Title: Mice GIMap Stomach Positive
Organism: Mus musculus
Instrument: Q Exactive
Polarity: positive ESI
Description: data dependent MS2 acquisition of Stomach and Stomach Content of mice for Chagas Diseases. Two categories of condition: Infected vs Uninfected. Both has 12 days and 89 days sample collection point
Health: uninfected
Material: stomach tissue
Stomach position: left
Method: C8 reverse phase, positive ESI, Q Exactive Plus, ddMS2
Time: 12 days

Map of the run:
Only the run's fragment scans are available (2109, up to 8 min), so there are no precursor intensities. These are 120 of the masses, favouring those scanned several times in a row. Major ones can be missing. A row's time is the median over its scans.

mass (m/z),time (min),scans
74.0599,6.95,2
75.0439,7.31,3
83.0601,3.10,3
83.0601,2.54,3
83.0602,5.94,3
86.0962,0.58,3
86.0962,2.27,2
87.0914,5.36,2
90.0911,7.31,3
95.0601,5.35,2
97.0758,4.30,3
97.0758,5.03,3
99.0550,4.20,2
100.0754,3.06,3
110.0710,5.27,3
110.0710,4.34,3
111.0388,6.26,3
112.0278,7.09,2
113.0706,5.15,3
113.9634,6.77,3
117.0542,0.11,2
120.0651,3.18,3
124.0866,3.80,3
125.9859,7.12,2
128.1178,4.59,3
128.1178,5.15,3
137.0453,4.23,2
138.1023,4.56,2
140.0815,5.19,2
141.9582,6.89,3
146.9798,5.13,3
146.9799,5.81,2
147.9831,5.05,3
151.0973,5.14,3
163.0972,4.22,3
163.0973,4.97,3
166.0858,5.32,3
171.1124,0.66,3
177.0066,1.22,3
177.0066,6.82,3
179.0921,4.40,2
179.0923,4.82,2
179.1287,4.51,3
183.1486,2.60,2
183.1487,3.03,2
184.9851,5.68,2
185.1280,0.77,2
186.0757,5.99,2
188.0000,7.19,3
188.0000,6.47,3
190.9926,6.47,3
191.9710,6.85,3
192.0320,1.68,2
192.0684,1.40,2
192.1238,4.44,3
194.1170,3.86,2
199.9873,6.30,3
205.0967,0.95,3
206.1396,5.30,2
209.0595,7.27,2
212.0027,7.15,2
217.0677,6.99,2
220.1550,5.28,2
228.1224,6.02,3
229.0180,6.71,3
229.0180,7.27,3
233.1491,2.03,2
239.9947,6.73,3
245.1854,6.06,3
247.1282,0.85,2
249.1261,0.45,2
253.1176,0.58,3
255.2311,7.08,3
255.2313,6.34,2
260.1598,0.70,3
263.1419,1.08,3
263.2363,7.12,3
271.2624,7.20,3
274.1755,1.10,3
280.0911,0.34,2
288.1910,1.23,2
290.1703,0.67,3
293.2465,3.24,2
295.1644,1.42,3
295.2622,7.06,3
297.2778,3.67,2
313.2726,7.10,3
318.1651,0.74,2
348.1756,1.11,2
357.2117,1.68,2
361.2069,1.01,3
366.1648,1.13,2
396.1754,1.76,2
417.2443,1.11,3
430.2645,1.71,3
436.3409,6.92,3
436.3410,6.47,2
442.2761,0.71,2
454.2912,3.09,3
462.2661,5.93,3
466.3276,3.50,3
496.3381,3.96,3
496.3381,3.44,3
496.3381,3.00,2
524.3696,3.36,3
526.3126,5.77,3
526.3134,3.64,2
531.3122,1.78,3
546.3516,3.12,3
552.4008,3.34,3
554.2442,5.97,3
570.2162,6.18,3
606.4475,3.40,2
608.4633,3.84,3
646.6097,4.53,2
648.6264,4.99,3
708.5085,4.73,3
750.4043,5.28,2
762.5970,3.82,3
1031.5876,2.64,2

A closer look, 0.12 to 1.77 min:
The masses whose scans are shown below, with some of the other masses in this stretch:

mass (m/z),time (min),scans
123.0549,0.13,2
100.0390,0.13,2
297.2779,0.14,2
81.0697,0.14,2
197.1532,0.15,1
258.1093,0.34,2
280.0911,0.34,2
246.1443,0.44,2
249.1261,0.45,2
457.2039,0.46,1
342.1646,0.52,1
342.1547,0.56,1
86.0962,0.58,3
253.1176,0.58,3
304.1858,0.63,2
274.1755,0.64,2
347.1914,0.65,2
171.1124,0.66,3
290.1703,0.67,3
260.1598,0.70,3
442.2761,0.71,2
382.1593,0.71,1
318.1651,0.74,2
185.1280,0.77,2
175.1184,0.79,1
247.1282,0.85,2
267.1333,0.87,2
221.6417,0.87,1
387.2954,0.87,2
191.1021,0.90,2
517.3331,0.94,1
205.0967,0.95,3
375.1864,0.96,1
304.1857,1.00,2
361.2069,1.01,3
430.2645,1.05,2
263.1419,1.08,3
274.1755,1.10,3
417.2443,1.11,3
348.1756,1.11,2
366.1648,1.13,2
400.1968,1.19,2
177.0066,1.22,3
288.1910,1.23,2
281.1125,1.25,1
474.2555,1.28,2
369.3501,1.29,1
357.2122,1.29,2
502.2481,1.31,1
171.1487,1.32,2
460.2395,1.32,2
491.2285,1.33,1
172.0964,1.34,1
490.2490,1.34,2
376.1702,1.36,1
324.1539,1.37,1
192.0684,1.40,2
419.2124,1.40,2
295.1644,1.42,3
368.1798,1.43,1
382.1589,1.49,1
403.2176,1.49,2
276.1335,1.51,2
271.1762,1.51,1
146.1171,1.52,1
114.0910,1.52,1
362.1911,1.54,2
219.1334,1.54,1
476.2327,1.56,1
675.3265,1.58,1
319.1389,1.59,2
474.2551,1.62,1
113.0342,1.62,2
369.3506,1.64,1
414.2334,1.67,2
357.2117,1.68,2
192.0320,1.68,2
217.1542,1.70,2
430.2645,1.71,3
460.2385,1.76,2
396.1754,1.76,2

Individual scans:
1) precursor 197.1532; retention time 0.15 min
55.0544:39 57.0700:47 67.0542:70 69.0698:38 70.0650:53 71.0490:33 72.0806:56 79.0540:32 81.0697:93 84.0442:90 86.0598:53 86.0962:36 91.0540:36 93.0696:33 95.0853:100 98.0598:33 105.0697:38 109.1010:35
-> Fragments with one fitting formula: 109.1010 C8H13+, 95.0853 C7H11+, 93.0696 C7H9+, 81.0697 C6H9+, 79.0540 C6H7+, 71.0490 C4H7O+, 69.0698 C5H9+, 67.0542 C5H7+, 57.0700 C4H9+, 55.0544 C4H7+.

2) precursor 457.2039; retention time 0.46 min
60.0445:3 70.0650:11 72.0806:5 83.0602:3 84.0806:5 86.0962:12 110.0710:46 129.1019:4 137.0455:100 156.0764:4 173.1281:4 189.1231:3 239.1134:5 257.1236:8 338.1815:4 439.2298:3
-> Fragments with one fitting formula: 137.0455 C5H5N4O+, 110.0710 C5H8N3+, 86.0962 C5H12N+, 84.0806 C5H10N+, 70.0650 C4H8N+. Often a marker: 110.0710 (histidine immonium); isomers are possible.

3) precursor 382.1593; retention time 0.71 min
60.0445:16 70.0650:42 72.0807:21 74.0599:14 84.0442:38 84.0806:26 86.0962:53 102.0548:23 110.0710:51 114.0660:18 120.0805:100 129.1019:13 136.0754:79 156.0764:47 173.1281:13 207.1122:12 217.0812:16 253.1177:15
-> Likely formula C17H23N3O7 ([M+H]+, ion C17H24N3O7+). Confidence 0.95.
Peaks:
60.0445 C2H6NO+
70.0650 C4H8N+
72.0807 C4H10N+
74.0599 C3H8NO+
84.0442 C4H6NO+
84.0806 C5H10N+
86.0962 C5H12N+
102.0548 C4H8NO2+
110.0710 C5H8N3+
114.0660 C4H8N3O+
120.0805 C8H10N+
129.1019 C6H13N2O+
136.0754 C8H10NO+
156.0764 C6H10N3O2+
173.1281 C8H17N2O2+
207.1122 C11H15N2O2+
217.0812 C8H13N2O5+
253.1177 C12H17N2O4+
Ranked candidates for C17H23N3O7 [M+H]+:
11% Thr-Asp-Phe, CC(O)C(N)C(=O)NC(CC(=O)O)C(=O)NC(Cc1ccccc1)C(=O)O
7% Asp-Thr-Phe, CC(O)C(NC(=O)C(N)CC(=O)O)C(=O)NC(Cc1ccccc1)C(=O)O
3% Glu-Ser-Phe, NC(CCC(=O)O)C(=O)NC(CO)C(=O)NC(Cc1ccccc1)C(=O)O
79% not listed

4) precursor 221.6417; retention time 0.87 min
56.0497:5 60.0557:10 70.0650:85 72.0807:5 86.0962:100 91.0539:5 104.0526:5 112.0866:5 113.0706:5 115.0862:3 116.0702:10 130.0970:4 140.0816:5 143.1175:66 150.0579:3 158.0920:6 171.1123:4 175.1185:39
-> No annotation.

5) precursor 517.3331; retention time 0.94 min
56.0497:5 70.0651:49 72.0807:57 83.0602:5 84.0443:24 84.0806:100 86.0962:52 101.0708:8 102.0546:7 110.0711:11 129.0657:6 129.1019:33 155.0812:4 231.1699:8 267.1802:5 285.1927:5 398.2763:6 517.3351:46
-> Tentative composition C23H45N6O7+. Confidence 0.67.
Peaks:
56.0497 C3H6N+
70.0651 C4H8N+
72.0807 C4H10N+
83.0602 C4H7N2+
84.0443 C4H6NO+
84.0806 C5H10N+
86.0962 C5H12N+
101.0708 C4H9N2O+
102.0546 C4H8NO2+
110.0711 C5H8N3+
129.0657 C5H9N2O2+
129.1019 C6H13N2O+
155.0812 C7H11N2O2+
231.1699 C11H23N2O3+
517.3351 C23H45N6O7+ precursor

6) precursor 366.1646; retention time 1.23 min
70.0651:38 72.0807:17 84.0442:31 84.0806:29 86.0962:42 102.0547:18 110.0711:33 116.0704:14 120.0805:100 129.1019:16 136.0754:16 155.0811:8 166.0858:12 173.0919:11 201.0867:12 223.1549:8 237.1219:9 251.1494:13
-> Likely formula C17H23N3O6 ([M+H]+, ion C17H24N3O6+). Confidence 0.99.
Peaks:
70.0651 C4H8N+
72.0807 C4H10N+
84.0442 C4H6NO+
84.0806 C5H10N+
86.0962 C5H12N+
102.0547 C4H8NO2+
110.0711 C5H8N3+
116.0704 C5H10NO2+
120.0805 C8H10N+
129.1019 C6H13N2O+
136.0754 C8H10NO+
155.0811 C7H11N2O2+
166.0858 C9H12NO2+
173.0919 C7H13N2O3+
201.0867 C8H13N2O4+
237.1219 C12H17N2O3+
Ranked candidates for C17H23N3O6 [M+H]+:
8% Ala-Phe-Glu, CC(N)C(=O)NC(Cc1ccccc1)C(=O)NC(CCC(=O)O)C(=O)O
6% Ala-Glu-Phe, CC(N)C(=O)NC(CCC(=O)O)C(=O)NC(Cc1ccccc1)C(=O)O
86% not listed

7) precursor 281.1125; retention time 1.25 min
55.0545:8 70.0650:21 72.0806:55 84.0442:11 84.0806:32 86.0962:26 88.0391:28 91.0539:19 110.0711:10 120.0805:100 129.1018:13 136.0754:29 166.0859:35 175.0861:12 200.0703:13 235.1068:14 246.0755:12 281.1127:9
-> Likely Asp-Phe, NC(CC(=O)O)C(=O)NC(Cc1ccccc1)C(=O)O or a close isomer (C13H16N2O5, [M+H]+). Confidence 0.81. Class: Carboxylic acids and derivatives.
Peaks:
55.0545 C4H7+
70.0650 C4H8N+
72.0806 C4H10N+
84.0442 C4H6NO+
84.0806 C5H10N+
86.0962 C5H12N+
88.0391 C3H6NO2+
91.0539 C7H7+
120.0805 C8H10N+
129.1018 C6H13N2O+
136.0754 C8H10NO+
166.0859 C9H12NO2+
175.0861 C10H11N2O+
200.0703 C12H10NO2+
235.1068 C12H15N2O3+
246.0755 C13H12NO4+
281.1127 C13H17N2O5+ precursor

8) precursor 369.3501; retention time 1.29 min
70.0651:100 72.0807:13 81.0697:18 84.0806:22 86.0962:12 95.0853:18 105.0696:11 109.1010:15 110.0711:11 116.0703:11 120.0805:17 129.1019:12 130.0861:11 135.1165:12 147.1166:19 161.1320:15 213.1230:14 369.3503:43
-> Fragments with one fitting formula: 161.1320 C12H17+, 147.1166 C11H15+, 135.1165 C10H15+, 130.0861 C6H12NO2+, 129.1019 C6H13N2O+, 120.0805 C8H10N+, 116.0703 C5H10NO2+, 110.0711 C5H8N3+, 109.1010 C8H13+, 105.0696 C8H9+, 95.0853 C7H11+, 86.0962 C5H12N+, 84.0806 C5H10N+, 81.0697 C6H9+, 72.0807 C4H10N+, 70.0651 C4H8N+. Often a marker: 120.0805 (phenylalanine immonium), 84.0806 (lysine or pipecolate immonium), 70.0651 (proline immonium); isomers are possible.

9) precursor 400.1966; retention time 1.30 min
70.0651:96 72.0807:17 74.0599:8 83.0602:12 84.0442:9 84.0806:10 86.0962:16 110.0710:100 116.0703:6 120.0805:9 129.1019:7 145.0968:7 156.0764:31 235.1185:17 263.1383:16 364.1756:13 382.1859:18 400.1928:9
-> [M+H]+ of C20H25N5O4; a weak lead is NC(Cc1cnc[nH]1)C(=O)N1CCCC1C(=O)NC(Cc1ccccc1)C(=O)O or something close to it. Confidence 0.52.
Peaks:
70.0651 C4H8N+
72.0807 C4H10N+
74.0599 C3H8NO+
83.0602 C4H7N2+
84.0442 C4H6NO+
84.0806 C5H10N+
86.0962 C5H12N+
110.0710 C5H8N3+
116.0703 C5H10NO2+
120.0805 C8H10N+
129.1019 C6H13N2O+
145.0968 C6H13N2O2+
156.0764 C6H10N3O2+
235.1185 C11H15N4O2+
263.1383 C14H19N2O3+
364.1756 C20H22N5O2+
382.1859 C20H24N5O3+
400.1928 C20H26N5O4+ precursor
Ranked candidates for C20H25N5O4 [M+H]+:
38% NC(Cc1cnc[nH]1)C(=O)N1CCCC1C(=O)NC(Cc1ccccc1)C(=O)O
6% O=C(O)C(Cc1ccccc1)NC(=O)C(Cc1cnc[nH]1)NC(=O)C1CCCN1
4% O=C(O)C(Cc1cnc[nH]1)NC(=O)C(Cc1ccccc1)NC(=O)C1CCCN1
52% not listed

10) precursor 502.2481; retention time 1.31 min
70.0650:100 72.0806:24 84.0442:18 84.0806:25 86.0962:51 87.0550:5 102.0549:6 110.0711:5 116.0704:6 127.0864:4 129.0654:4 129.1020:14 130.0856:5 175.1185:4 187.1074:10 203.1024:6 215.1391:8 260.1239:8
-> Likely formula C21H35N5O9 ([M+H]+, ion C21H36N5O9+). Confidence 0.83.
Peaks:
70.0650 C4H8N+
72.0806 C4H10N+
84.0442 C4H6NO+
84.0806 C5H10N+
86.0962 C5H12N+
87.0550 C3H7N2O+
102.0549 C4H8NO2+
110.0711 C5H8N3+
116.0704 C5H10NO2+
127.0864 C6H11N2O+
129.0654 C5H9N2O2+
129.1020 C6H13N2O+
130.0856 C6H12NO2+
175.1185 C6H15N4O2+
187.1074 C8H15N2O3+
203.1024 C8H15N2O4+
215.1391 C10H19N2O3+
260.1239 C10H18N3O5+

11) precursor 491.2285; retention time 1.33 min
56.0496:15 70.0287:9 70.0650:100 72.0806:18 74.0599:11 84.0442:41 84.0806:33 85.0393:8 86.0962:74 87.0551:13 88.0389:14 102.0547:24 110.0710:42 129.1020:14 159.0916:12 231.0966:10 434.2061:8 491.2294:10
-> Likely formula C19H34N6O7S ([M+H]+, ion C19H35N6O7S+). This scan alone may not settle the call. Confidence 0.71.
Peaks:
56.0496 C3H6N+
70.0287 C3H4NO+
70.0650 C4H8N+
72.0806 C4H10N+
74.0599 C3H8NO+
84.0442 C4H6NO+
84.0806 C5H10N+
85.0393 C3H5N2O+
86.0962 C5H12N+
87.0551 C3H7N2O+
88.0389 C3H6NO2+
102.0547 C4H8NO2+
110.0710 C5H8N3+
129.1020 C6H13N2O+
159.0916 C10H11N2+
231.0966 C9H15N2O5+
434.2061 C17H32N5O6S+
491.2294 C19H35N6O7S+ precursor
Ranked candidates for C19H34N6O7S [M+H]+:
8% CSCCC(NC(=O)CNC(=O)C(N)C(C)C)C(=O)NCC(=O)NC(CCC(N)=O)C(=O)O
4% CSCCC(NC(=O)C(NC(=O)CN)C(C)C)C(=O)NCC(=O)NC(CCC(N)=O)C(=O)O (in silico)
88% not listed

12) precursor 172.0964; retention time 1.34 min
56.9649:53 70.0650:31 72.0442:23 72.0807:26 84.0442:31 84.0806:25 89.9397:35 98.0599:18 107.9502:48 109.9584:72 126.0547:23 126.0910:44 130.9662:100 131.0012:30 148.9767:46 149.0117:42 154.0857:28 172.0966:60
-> Tentative composition C8H14NO3+. Some main peaks are unassigned, so the spectrum may be mixed.

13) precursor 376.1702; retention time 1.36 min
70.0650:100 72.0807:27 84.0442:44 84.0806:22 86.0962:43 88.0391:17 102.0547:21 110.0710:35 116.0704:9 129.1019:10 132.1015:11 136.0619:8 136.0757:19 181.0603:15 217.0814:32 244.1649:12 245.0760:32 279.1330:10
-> Likely formula C15H25N3O8 ([M+H]+, ion C15H26N3O8+). Confidence 0.95. Class: Polypeptides.
Peaks:
70.0650 C4H8N+
72.0807 C4H10N+
84.0442 C4H6NO+
84.0806 C5H10N+
86.0962 C5H12N+
88.0391 C3H6NO2+
102.0547 C4H8NO2+
110.0710 C5H8N3+
116.0704 C5H10NO2+
129.1019 C6H13N2O+
132.1015 C6H14NO2+
136.0757 C8H10NO+
181.0603 C8H9N2O3+
217.0814 C8H13N2O5+
244.1649 C11H22N3O3+
245.0760 C9H13N2O6+
279.1330 C14H19N2O4+
Ranked candidates for C15H25N3O8 [M+H]+:
12% Asp-Glu-Ile, CCC(C)C(NC(=O)C(CCC(=O)O)NC(=O)C(N)CC(=O)O)C(=O)O
10% Asp-Glu-Leu, CC(C)CC(NC(=O)C(CCC(=O)O)NC(=O)C(N)CC(=O)O)C(=O)O
3% Glu-Asp-Leu, CC(C)CC(NC(=O)C(CC(=O)O)NC(=O)C(N)CCC(=O)O)C(=O)O
75% not listed

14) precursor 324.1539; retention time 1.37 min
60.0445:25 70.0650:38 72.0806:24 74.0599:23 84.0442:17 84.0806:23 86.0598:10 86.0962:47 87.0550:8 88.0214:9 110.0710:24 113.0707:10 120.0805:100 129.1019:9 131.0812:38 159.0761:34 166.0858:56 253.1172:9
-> Likely Ala-Ser-Phe, CC(N)C(=O)NC(CO)C(=O)NC(Cc1ccccc1)C(=O)O or a close isomer (C15H21N3O5, [M+H]+). Confidence 0.75. Class: Polypeptides.
Peaks:
60.0445 C2H6NO+
70.0650 C4H8N+
72.0806 C4H10N+
74.0599 C3H8NO+
84.0442 C4H6NO+
84.0806 C5H10N+
86.0598 C4H8NO+
86.0962 C5H12N+
87.0550 C3H7N2O+
110.0710 C5H8N3+
113.0707 C5H9N2O+
120.0805 C8H10N+
129.1019 C6H13N2O+
131.0812 C5H11N2O2+
159.0761 C6H11N2O3+
166.0858 C9H12NO2+
253.1172 C12H17N2O4+

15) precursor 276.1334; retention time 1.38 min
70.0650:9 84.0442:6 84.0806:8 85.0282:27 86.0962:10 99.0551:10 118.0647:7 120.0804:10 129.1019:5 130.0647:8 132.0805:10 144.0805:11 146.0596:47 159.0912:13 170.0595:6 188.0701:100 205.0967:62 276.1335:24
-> Likely Alanyl-tryptophan, CC(N)C(=O)NC(Cc1c[nH]c2ccccc12)C(=O)O or a close isomer (C14H17N3O3, [M+H]+). Confidence 0.71. Class: Carboxylic acids and derivatives.
Peaks:
70.0650 C4H8N+
84.0442 C4H6NO+
84.0806 C5H10N+
85.0282 C4H5O2+
86.0962 C5H12N+
99.0551 C4H7N2O+
118.0647 C8H8N+
120.0804 C8H10N+
129.1019 C6H13N2O+
130.0647 C9H8N+
132.0805 C9H10N+
144.0805 C10H10N+
146.0596 C9H8NO+
159.0912 C10H11N2+
170.0595 C11H8NO+
188.0701 C11H10NO2+
205.0967 C11H13N2O2+
276.1335 C14H18N3O3+ precursor

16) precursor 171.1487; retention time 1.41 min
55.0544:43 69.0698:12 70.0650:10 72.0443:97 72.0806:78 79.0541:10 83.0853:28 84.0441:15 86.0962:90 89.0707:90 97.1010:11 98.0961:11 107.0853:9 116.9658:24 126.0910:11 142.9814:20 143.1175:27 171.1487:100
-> Likely formula C9H18N2O ([M+H]+, ion C9H19N2O+). Confidence 0.89.
Peaks:
55.0544 C4H7+
69.0698 C5H9+
70.0650 C4H8N+
72.0443 C3H6NO+
72.0806 C4H10N+
79.0541 C6H7+
83.0853 C6H11+
84.0441 C4H6NO+
86.0962 C5H12N+
89.0707 C3H9N2O+
97.1010 C7H13+
98.0961 C6H12N+
107.0853 C8H11+
126.0910 C7H12NO+
143.1175 C7H15N2O+
171.1487 C9H19N2O+ precursor
Ranked candidates for C9H18N2O [M+H]+:
15% 3-Cyclohexyl-1,1-dimethylurea, CN(C)C(=O)NC1CCCCC1
4% [(E)-hex-2-enyl] N,N-dimethylcarbamimidate, CCCC=CCOC(=N)N(C)C
81% not listed

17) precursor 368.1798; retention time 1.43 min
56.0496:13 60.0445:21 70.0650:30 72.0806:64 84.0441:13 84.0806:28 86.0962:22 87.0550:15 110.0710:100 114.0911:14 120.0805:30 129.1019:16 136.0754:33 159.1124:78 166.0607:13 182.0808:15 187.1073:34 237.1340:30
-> [M+H]+ of C17H25N3O6; a weak lead is Ser-Val-Tyr, CC(C)C(NC(=O)C(N)CO)C(=O)NC(Cc1ccc(O)cc1)C(=O)O or something close to it. Confidence 0.52.
Peaks:
56.0496 C3H6N+
60.0445 C2H6NO+
70.0650 C4H8N+
72.0806 C4H10N+
84.0441 C4H6NO+
84.0806 C5H10N+
86.0962 C5H12N+
87.0550 C3H7N2O+
110.0710 C5H8N3+
114.0911 C6H12NO+
120.0805 C8H10N+
129.1019 C6H13N2O+
136.0754 C8H10NO+
159.1124 C7H15N2O2+
166.0607 C7H8N3O2+
182.0808 C9H12NO3+
187.1073 C8H15N2O3+
Ranked candidates for C17H25N3O6 [M+H]+:
28% Ser-Val-Tyr, CC(C)C(NC(=O)C(N)CO)C(=O)NC(Cc1ccc(O)cc1)C(=O)O
5% Val-Ser-Tyr, CC(C)C(N)C(=O)NC(CO)C(=O)NC(Cc1ccc(O)cc1)C(=O)O
67% not listed

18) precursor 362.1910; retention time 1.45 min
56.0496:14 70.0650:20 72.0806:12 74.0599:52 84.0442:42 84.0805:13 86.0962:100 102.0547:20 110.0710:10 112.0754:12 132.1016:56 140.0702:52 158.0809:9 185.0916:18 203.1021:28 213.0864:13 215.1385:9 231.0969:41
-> Likely formula C15H27N3O7 ([M+H]+, ion C15H28N3O7+). Confidence 0.98. Class: Polypeptides.
Peaks:
56.0496 C3H6N+
70.0650 C4H8N+
72.0806 C4H10N+
74.0599 C3H8NO+
84.0442 C4H6NO+
84.0805 C5H10N+
86.0962 C5H12N+
102.0547 C4H8NO2+
110.0710 C5H8N3+
112.0754 C6H10NO+
132.1016 C6H14NO2+
140.0702 C7H10NO2+
158.0809 C7H12NO3+
185.0916 C8H13N2O3+
203.1021 C8H15N2O4+
213.0864 C9H13N2O4+
215.1385 C10H19N2O3+
231.0969 C9H15N2O5+
Ranked candidates for C15H27N3O7 [M+H]+:
25% Thr-Glu-Leu, CC(C)CC(NC(=O)C(CCC(=O)O)NC(=O)C(N)C(C)O)C(=O)O
9% Thr-Glu-Ile, CCC(C)C(NC(=O)C(CCC(=O)O)NC(=O)C(N)C(C)O)C(=O)O
66% not listed

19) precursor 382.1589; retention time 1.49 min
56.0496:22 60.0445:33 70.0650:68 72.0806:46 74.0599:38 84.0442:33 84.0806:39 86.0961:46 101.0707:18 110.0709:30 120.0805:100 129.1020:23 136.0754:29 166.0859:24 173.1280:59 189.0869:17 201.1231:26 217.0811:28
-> [M+H]+ of C17H23N3O7; a weak lead is Ser-Glu-Phe, NC(CO)C(=O)NC(CCC(=O)O)C(=O)NC(Cc1ccccc1)C(=O)O or something close to it. Confidence 0.51.
Peaks:
56.0496 C3H6N+
60.0445 C2H6NO+
70.0650 C4H8N+
72.0806 C4H10N+
74.0599 C3H8NO+
84.0442 C4H6NO+
84.0806 C5H10N+
86.0961 C5H12N+
101.0707 C4H9N2O+
110.0709 C5H8N3+
120.0805 C8H10N+
129.1020 C6H13N2O+
136.0754 C8H10NO+
166.0859 C9H12NO2+
173.1280 C8H17N2O2+
189.0869 C7H13N2O4+
201.1231 C9H17N2O3+
217.0811 C8H13N2O5+

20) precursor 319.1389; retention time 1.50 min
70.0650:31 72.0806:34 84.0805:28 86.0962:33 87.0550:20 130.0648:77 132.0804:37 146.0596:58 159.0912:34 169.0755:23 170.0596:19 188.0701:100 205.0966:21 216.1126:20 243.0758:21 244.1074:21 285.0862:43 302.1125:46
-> Likely Asn-Trp, NC(=O)CC(N)C(=O)NC(Cc1c[nH]c2ccccc12)C(=O)O or a close isomer (C15H18N4O4, [M+H]+). Confidence 0.74. Class: Carboxylic acids and derivatives.
Peaks:
70.0650 C4H8N+
72.0806 C4H10N+
84.0805 C5H10N+
86.0962 C5H12N+
87.0550 C3H7N2O+
130.0648 C9H8N+
132.0804 C9H10N+
146.0596 C9H8NO+
159.0912 C10H11N2+
169.0755 C11H9N2+
170.0596 C11H8NO+
188.0701 C11H10NO2+
205.0966 C11H13N2O2+
216.1126 C12H14N3O+
243.0758 C13H11N2O3+
244.1074 C13H14N3O2+
302.1125 C15H16N3O4+

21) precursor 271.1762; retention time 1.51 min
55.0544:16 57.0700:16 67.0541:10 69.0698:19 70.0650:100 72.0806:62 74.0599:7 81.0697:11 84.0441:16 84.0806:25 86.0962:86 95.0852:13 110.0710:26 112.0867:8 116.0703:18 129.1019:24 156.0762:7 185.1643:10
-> Tentative composition C12H23N4O3+. Confidence 0.53.
Peaks:
55.0544 C4H7+
57.0700 C4H9+
67.0541 C5H7+
69.0698 C5H9+
70.0650 C4H8N+
72.0806 C4H10N+
74.0599 C3H8NO+
81.0697 C6H9+
84.0441 C4H6NO+
84.0806 C5H10N+
86.0962 C5H12N+
95.0852 C7H11+
110.0710 C5H8N3+
112.0867 C5H10N3+
116.0703 C5H10NO2+
129.1019 C6H13N2O+
156.0762 C6H10N3O2+
185.1643 C10H21N2O+
Ranked candidates for C12H22N4O3 [M+H]+:
11% CCCC=CC(=O)NC(CCCNC(=N)N)C(=O)O (in silico)
89% not listed

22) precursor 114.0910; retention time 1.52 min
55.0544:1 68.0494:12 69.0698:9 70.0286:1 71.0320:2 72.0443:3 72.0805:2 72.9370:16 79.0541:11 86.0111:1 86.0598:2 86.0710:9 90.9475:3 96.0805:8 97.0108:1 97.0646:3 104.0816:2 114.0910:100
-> Ion formula C6H12NO+; adduct and structure open. Possibly formed in the source. Confidence 1.00.
Peaks:
55.0544 C4H7+
68.0494 C4H6N+
69.0698 C5H9+
70.0286 C3H4NO+
72.0443 C3H6NO+
72.0805 C4H10N+
79.0541 C6H7+
86.0598 C4H8NO+
96.0805 C6H10N+
97.0646 C6H9O+
114.0910 C6H12NO+ precursor

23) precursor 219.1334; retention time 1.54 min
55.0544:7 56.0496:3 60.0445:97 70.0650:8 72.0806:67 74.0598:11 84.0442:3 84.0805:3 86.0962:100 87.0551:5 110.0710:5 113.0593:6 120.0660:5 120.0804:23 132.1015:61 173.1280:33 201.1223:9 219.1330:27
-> Likely formula C9H18N2O4 ([M+H]+, ion C9H19N2O4+). Confidence 1.00. Class: Carboxylic acids and derivatives.
Peaks:
55.0544 C4H7+
60.0445 C2H6NO+
70.0650 C4H8N+
72.0806 C4H10N+
74.0598 C3H8NO+
86.0962 C5H12N+
87.0551 C3H7N2O+
113.0593 C6H9O2+
120.0660 C4H10NO3+
120.0804 C8H10N+
132.1015 C6H14NO2+
173.1280 C8H17N2O2+
201.1223 C9H17N2O3+
219.1330 C9H19N2O4+ precursor

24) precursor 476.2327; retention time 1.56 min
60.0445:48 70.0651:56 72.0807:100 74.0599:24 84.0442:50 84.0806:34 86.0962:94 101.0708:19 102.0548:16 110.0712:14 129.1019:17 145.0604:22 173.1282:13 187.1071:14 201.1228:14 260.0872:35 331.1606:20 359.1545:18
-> Likely formula C19H33N5O9 ([M+H]+, ion C19H34N5O9+). Confidence 0.87.
Peaks:
60.0445 C2H6NO+
70.0651 C4H8N+
72.0807 C4H10N+
74.0599 C3H8NO+
84.0442 C4H6NO+
84.0806 C5H10N+
86.0962 C5H12N+
101.0708 C4H9N2O+
102.0548 C4H8NO2+
110.0712 C5H8N3+
129.1019 C6H13N2O+
145.0604 C5H9N2O3+
173.1282 C8H17N2O2+
187.1071 C8H15N2O3+
201.1228 C9H17N2O3+
260.0872 C9H14N3O6+
331.1606 C13H23N4O6+
359.1545 C14H23N4O7+

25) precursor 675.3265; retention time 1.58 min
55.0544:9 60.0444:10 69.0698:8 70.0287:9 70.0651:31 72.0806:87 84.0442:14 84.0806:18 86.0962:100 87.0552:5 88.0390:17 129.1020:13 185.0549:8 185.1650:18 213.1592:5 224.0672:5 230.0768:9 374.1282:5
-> Fragments with one fitting formula: 129.1020 C6H13N2O+, 88.0390 C3H6NO2+, 86.0962 C5H12N+, 84.0806 C5H10N+, 84.0442 C4H6NO+, 72.0806 C4H10N+, 70.0651 C4H8N+, 70.0287 C3H4NO+, 69.0698 C5H9+, 60.0444 C2H6NO+, 55.0544 C4H7+. Often a marker: 86.0962 (leucine or isoleucine immonium), 84.0806 (lysine or pipecolate immonium), 70.0651 (proline immonium); isomers are possible.

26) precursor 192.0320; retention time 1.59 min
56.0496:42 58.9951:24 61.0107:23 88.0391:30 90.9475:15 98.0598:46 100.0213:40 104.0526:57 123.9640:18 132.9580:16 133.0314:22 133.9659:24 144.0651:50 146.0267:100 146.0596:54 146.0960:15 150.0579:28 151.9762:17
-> Likely formula C6H9NO4S ([M+H]+, ion C6H10NO4S+). Confidence 0.83. Class: Carboxylic acids and derivatives.
Peaks:
56.0496 C3H6N+
58.9951 C2H3S+
61.0107 C2H5S+
88.0391 C3H6NO2+
98.0598 C5H8NO+
100.0213 C4H6NS+
104.0526 C4H10NS+
132.9580 C3HO4S+
133.0314 C5H9O2S+
144.0651 C6H10NO3+
146.0267 C5H8NO2S+
Ranked candidates for C6H9NO4S [M+H]+:
29% 2-methyl-1,3-thiazolidine-2,4-dicarboxylic acid, CC1(C(=O)O)NC(C(=O)O)CS1
16% 2-(carboxymethyl)-1,3-thiazolidine-4-carboxylic acid, O=C(O)CC1NC(C(=O)O)CS1
9% thiomorpholine-3,5-dicarboxylic acid, O=C(O)C1CSCC(C(=O)O)N1
46% not listed

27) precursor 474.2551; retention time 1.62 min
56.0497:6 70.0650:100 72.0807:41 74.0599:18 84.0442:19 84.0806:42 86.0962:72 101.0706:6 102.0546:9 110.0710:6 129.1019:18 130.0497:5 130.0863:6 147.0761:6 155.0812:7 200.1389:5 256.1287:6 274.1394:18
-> Likely formula C20H35N5O8 ([M+H]+, ion C20H36N5O8+). Confidence 0.75.
Peaks:
56.0497 C3H6N+
70.0650 C4H8N+
72.0807 C4H10N+
74.0599 C3H8NO+
84.0442 C4H6NO+
84.0806 C5H10N+
86.0962 C5H12N+
101.0706 C4H9N2O+
102.0546 C4H8NO2+
110.0710 C5H8N3+
129.1019 C6H13N2O+
130.0497 C5H8NO3+
130.0863 C6H12NO2+
147.0761 C5H11N2O3+
155.0812 C7H11N2O2+
200.1389 C9H18N3O2+
256.1287 C11H18N3O4+
274.1394 C11H20N3O5+

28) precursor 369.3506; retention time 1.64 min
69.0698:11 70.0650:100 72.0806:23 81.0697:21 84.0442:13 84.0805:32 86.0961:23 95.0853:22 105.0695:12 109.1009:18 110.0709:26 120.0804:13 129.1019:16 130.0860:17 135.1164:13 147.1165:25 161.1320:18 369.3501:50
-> Fragments with one fitting formula: 161.1320 C12H17+, 147.1165 C11H15+, 135.1164 C10H15+, 130.0860 C6H12NO2+, 129.1019 C6H13N2O+, 120.0804 C8H10N+, 110.0709 C5H8N3+, 109.1009 C8H13+, 105.0695 C8H9+, 95.0853 C7H11+, 86.0961 C5H12N+, 84.0805 C5H10N+, 84.0442 C4H6NO+, 81.0697 C6H9+, 72.0806 C4H10N+, 70.0650 C4H8N+, 69.0698 C5H9+. Often a marker: 110.0709 (histidine immonium), 86.0961 (leucine or isoleucine immonium), 84.0805 (lysine or pipecolate immonium); isomers are possible.

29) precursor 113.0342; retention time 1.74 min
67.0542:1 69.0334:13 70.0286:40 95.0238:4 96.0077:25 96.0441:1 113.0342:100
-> [M+H]+ of C4H4N2O2; a weak lead is Uracil, O=c1cc[nH]c(=O)[nH]1 or something close to it. Confidence 0.58. Class: Diazines.
Peaks:
70.0286 C3H4NO+
95.0238 C4H3N2O+
96.0077 C4H2NO2+
113.0342 C4H5N2O2+ precursor
Ranked candidates for C4H4N2O2 [M+H]+:
40% Uracil, O=c1cc[nH]c(=O)[nH]1
60% not listed

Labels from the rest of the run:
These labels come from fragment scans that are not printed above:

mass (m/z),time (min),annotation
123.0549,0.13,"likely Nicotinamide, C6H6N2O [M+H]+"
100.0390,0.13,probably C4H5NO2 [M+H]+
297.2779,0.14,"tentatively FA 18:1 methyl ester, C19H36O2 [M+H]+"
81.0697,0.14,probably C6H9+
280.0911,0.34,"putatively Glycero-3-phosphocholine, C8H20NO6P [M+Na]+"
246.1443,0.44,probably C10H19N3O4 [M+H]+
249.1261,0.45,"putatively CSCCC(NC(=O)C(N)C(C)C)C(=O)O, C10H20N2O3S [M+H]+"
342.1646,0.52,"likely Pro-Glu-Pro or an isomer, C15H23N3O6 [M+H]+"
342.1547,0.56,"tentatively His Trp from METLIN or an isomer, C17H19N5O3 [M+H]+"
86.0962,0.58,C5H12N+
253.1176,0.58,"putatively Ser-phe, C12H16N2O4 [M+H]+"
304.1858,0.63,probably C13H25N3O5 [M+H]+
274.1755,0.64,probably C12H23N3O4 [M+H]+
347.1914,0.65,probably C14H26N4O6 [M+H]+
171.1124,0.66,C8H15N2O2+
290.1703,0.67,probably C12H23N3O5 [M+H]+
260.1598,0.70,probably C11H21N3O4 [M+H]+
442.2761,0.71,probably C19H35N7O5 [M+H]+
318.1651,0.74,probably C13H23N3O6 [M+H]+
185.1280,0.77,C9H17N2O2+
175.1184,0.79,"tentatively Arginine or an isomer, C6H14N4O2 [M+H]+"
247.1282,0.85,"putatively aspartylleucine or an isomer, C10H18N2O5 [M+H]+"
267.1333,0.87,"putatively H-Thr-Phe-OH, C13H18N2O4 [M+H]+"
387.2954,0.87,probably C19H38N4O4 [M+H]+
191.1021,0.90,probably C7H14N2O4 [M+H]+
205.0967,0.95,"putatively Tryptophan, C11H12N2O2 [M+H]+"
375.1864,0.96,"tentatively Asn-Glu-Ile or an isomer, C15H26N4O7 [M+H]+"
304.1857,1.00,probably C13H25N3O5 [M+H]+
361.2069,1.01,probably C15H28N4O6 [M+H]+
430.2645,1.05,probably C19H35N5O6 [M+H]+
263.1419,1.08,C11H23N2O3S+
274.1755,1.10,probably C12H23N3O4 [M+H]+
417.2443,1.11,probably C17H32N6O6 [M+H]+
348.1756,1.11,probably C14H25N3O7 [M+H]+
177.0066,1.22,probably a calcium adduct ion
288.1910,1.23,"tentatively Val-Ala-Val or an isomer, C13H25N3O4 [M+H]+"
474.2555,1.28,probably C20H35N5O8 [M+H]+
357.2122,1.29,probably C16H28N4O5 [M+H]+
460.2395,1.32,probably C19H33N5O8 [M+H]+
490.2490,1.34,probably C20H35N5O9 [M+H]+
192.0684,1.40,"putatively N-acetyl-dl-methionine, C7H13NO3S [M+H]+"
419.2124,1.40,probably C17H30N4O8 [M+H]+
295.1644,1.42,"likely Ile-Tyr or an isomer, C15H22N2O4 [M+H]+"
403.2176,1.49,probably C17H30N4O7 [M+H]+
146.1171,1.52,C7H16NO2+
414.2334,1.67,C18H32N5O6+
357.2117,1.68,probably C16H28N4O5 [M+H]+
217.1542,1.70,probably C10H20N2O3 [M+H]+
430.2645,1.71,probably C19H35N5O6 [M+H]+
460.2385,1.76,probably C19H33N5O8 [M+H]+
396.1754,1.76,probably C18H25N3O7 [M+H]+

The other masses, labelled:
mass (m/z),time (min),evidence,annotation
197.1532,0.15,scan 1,unknown
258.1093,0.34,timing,probably [M+H]+ of the molecule that gives 280.0911 (putatively Glycero-3-phosphocholine)
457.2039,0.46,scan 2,unknown
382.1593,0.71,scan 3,probably C17H23N3O7 [M+H]+
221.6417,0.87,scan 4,unknown
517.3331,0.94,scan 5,tentatively C23H45N6O7+
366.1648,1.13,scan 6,probably C17H23N3O6 [M+H]+
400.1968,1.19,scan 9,"tentatively NC(Cc1cnc[nH]1)C(=O)N1CCCC1C(=O)NC(Cc1ccccc1)C(=O)O or an isomer, C20H25N5O4 [M+H]+"
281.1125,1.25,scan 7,"likely Asp-Phe or an isomer, C13H16N2O5 [M+H]+"
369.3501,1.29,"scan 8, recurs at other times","unknown (perhaps background, or a peak's tail)"
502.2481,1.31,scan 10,probably C21H35N5O9 [M+H]+
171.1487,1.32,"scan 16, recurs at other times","probably C9H18N2O [M+H]+ (perhaps background, or a peak's tail)"
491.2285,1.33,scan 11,probably C19H34N6O7S [M+H]+
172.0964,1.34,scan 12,tentatively C8H14NO3+ (the spectrum may be mixed)
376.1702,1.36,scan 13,probably C15H25N3O8 [M+H]+
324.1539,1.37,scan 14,"likely Ala-Ser-Phe or an isomer, C15H21N3O5 [M+H]+"
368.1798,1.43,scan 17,"tentatively Ser-Val-Tyr or an isomer, C17H25N3O6 [M+H]+"
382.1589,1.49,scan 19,"tentatively Ser-Glu-Phe or an isomer, C17H23N3O7 [M+H]+"
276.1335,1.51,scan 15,"likely Alanyl-tryptophan or an isomer, C14H17N3O3 [M+H]+"
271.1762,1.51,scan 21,tentatively C12H23N4O3+
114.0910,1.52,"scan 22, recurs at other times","C6H12NO+ (perhaps background, or a peak's tail)"
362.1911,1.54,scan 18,probably C15H27N3O7 [M+H]+
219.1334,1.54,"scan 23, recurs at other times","probably C9H18N2O4 [M+H]+ (perhaps background, or a peak's tail)"
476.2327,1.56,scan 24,probably C19H33N5O9 [M+H]+
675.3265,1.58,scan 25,unknown
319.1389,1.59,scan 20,"likely Asn-Trp or an isomer, C15H18N4O4 [M+H]+"
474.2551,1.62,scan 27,probably C20H35N5O8 [M+H]+
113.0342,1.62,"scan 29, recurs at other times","tentatively Uracil or an isomer, C4H4N2O2 [M+H]+ (perhaps background, or a peak's tail)"
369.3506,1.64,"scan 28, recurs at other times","unknown (perhaps background, or a peak's tail)"
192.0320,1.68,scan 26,probably C6H9NO4S [M+H]+

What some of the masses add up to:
- At 0.34 min, 2 masses probably come from one molecule, putatively Glycero-3-phosphocholine (C8H20NO6P): 280.0911 [M+Na]+ and 258.1093 [M+H]+.